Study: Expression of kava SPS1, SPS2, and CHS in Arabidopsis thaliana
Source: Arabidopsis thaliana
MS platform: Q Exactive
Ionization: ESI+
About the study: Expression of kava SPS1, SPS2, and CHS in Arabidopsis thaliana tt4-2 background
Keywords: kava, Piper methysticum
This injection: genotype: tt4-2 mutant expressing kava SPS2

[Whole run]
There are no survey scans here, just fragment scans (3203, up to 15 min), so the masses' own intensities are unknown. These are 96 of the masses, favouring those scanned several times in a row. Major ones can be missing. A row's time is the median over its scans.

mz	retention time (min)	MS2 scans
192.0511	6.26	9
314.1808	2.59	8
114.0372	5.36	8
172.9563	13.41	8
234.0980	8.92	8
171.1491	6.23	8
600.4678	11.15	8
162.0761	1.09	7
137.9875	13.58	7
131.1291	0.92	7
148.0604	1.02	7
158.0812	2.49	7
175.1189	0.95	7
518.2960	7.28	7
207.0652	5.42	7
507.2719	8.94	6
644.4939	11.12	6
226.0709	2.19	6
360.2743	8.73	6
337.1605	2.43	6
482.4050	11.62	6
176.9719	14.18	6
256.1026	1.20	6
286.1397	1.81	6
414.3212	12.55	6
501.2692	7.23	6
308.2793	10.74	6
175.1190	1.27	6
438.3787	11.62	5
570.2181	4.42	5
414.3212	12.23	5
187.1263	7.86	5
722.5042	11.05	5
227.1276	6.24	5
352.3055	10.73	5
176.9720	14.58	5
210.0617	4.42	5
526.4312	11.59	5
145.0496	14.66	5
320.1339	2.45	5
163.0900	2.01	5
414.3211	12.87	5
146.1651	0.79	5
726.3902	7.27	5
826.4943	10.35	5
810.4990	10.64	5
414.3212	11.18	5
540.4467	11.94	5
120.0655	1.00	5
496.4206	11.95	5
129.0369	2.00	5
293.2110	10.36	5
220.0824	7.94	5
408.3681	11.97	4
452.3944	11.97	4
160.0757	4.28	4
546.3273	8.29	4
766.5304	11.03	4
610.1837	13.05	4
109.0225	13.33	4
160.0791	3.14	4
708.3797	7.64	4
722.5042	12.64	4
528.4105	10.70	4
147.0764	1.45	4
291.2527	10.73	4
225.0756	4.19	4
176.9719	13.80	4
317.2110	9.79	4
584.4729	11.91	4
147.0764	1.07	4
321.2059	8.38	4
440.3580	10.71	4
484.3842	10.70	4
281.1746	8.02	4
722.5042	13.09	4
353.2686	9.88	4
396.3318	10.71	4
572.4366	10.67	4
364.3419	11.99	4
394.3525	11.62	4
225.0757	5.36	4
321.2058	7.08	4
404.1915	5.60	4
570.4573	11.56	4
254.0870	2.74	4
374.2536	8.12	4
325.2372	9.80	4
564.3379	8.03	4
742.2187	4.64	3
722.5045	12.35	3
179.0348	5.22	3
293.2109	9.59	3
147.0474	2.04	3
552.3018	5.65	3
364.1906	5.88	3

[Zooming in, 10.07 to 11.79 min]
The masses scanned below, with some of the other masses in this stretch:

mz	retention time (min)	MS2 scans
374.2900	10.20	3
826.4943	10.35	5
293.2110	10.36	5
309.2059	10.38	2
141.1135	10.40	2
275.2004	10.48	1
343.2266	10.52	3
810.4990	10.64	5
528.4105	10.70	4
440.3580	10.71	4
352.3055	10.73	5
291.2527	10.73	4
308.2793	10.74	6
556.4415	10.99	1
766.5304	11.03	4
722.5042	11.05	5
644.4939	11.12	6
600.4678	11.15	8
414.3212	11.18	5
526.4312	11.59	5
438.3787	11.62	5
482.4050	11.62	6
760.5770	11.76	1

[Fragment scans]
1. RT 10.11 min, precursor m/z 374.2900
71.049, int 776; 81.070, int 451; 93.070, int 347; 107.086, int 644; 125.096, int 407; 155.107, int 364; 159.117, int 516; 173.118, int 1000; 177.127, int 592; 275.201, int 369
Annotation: Composition C20H40NO5+; not identified further. Estimated probability 0.98.
Fragment ions:
71.049 C4H7O+
81.070 C6H9+
93.070 C7H9+
107.086 C8H11+
125.096 C8H13O+
155.107 C9H15O2+
159.117 C12H15+
173.118 C9H17O3+
177.127 C12H17O+
275.201 C18H27O2+

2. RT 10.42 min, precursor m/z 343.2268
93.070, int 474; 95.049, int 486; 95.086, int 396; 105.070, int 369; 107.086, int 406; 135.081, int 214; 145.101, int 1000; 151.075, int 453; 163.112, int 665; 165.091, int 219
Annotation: Composition C22H31O3+; not identified further. Estimated probability 1.00.
Fragment ions:
93.070 C7H9+
95.049 C6H7O+
95.086 C7H11+
105.070 C8H9+
107.086 C8H11+
135.081 C9H11O+
145.101 C11H13+
151.075 C9H11O2+
163.112 C11H15O+
165.091 C10H13O2+

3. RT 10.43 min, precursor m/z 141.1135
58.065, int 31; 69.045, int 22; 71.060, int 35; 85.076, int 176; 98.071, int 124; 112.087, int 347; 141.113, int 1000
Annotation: C6H12N4, seen as [M+H]+. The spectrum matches Methenamine, C1N2CN3CN(C2)CN1C3 (MSI level 2). Belongs to Organoheterocyclic compounds > Triazinanes.
Fragment ions:
58.065 C3H8N+ (loss of C3H5N3)
71.060 C3H7N2+ (loss of C3H6N2)
85.076 C4H9N2+ (loss of C2H4N2)
98.071 C4H8N3+ (loss of C2H5N)
112.087 C5H10N3+ (loss of CH3N)
141.113 C6H13N4+ precursor

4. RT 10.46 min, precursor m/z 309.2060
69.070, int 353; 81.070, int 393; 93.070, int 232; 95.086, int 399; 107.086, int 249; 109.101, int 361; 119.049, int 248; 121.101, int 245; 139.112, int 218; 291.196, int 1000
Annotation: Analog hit: FA 18:2;O3 | [M+H-2H2O]+ | delta +15.9949 | +O. That gives C18H29O4+. Most simply an extra oxygen (hydroxylated or oxidized form), position undetermined. The link is tentative.
Fragment ions:
69.070 C5H9+
81.070 C6H9+
93.070 C7H9+
95.086 C7H11+
107.086 C8H11+
109.101 C8H13+
121.101 C9H13+
139.112 C9H15O+
291.196 C18H27O3+ (loss of H2O)

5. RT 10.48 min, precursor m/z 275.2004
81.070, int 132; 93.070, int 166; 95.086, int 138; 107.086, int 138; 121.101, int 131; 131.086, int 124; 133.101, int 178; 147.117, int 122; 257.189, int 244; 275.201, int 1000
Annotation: Composition C18H27O2+; not identified further. May be an in-source fragment. Estimated probability 1.00.
Fragment ions:
81.070 C6H9+
93.070 C7H9+
95.086 C7H11+
107.086 C8H11+
121.101 C9H13+
131.086 C10H11+
133.101 C10H13+
147.117 C11H15+
257.189 C18H25O+ (loss of H2O)
275.201 C18H27O2+ precursor

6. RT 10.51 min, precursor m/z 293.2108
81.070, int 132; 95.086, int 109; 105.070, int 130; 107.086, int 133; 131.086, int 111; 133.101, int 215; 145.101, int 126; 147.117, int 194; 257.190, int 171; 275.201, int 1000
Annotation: Composition C18H29O3+; not identified further. May be an in-source fragment. Estimated probability 1.00.
Fragment ions:
81.070 C6H9+
95.086 C7H11+
105.070 C8H9+
107.086 C8H11+
131.086 C10H11+
133.101 C10H13+
145.101 C11H13+
147.117 C11H15+
257.190 C18H25O+ (loss of 2 H2O)
275.201 C18H27O2+ (loss of H2O)

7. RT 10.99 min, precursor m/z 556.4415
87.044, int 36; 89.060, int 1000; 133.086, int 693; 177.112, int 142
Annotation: Tentatively Octaethylene glycol monododecyl ether, CCCCCCCCCCCCOCCOCCOCCOCCOCCOCCOCCOCCO or a related isomer (C28H58O9, [M+NH4]+). Estimated probability 0.56. Class: Organooxygen compounds.
Fragment ions:
89.060 C4H9O2+
133.086 C6H13O3+
177.112 C8H17O4+

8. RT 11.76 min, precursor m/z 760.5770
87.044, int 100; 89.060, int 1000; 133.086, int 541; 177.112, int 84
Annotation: Tentatively CCCCCCCCCCCCCCOCCOCCOCCOCCOCCOCCOCCOCCOCCOCCOCCOCCO or a related isomer (C38H78O13, [M+NH4]+). Estimated probability 0.65. Class: Organooxygen compounds.
Fragment ions:
87.044 C4H7O2+
89.060 C4H9O2+
133.086 C6H13O3+
177.112 C8H17O4+

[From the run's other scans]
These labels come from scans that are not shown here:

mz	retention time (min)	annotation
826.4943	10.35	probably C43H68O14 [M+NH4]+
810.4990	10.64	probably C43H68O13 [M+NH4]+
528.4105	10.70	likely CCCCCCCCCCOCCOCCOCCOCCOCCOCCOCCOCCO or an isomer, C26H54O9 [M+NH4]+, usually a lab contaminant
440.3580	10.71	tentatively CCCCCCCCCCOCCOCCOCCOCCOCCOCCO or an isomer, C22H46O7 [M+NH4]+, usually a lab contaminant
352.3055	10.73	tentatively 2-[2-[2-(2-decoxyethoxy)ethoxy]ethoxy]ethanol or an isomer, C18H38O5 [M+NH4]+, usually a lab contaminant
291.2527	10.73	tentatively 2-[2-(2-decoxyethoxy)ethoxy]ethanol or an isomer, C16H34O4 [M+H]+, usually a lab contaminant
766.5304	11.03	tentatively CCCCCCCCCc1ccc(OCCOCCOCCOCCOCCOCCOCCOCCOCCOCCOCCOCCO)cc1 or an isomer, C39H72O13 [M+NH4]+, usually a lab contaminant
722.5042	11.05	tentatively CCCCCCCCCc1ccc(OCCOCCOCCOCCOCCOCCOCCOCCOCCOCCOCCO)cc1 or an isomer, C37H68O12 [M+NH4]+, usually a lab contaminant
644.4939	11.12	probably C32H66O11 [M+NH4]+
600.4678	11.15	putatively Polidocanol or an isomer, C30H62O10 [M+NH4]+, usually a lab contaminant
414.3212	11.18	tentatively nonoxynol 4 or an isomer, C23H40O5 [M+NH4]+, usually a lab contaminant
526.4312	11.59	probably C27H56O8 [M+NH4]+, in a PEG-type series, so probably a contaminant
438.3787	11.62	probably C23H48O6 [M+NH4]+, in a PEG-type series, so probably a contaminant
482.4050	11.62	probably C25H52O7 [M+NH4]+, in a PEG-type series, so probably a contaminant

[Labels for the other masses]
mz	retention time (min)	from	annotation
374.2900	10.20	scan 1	C20H40NO5+
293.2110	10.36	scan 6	C18H29O3+
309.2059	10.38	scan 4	C18H29O4+
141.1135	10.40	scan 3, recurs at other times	putatively Methenamine, C6H12N4 [M+H]+, usually a lab contaminant (perhaps background, or a peak's tail)
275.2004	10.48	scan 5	C18H27O2+
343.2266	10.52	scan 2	C22H31O3+
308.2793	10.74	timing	probably [M+NH4]+ of the molecule that gives 291.2527 (tentatively 2-[2-(2-decoxyethoxy)ethoxy]ethanol or an isomer), usually a lab contaminant
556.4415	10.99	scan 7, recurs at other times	tentatively Octaethylene glycol monododecyl ether or an isomer, C28H58O9 [M+NH4]+, usually a lab contaminant (perhaps background, or a peak's tail)
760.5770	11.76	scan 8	tentatively CCCCCCCCCCCCCCOCCOCCOCCOCCOCCOCCOCCOCCOCCOCCOCCOCCO or an isomer, C38H78O13 [M+NH4]+, usually a lab contaminant

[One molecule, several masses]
- At 10.73 min, 2 masses probably come from one molecule, tentatively 2-[2-(2-decoxyethoxy)ethoxy]ethanol or an isomer (C16H34O4), usually a lab contaminant: 291.2527 [M+H]+ and 308.2793 [M+NH4]+.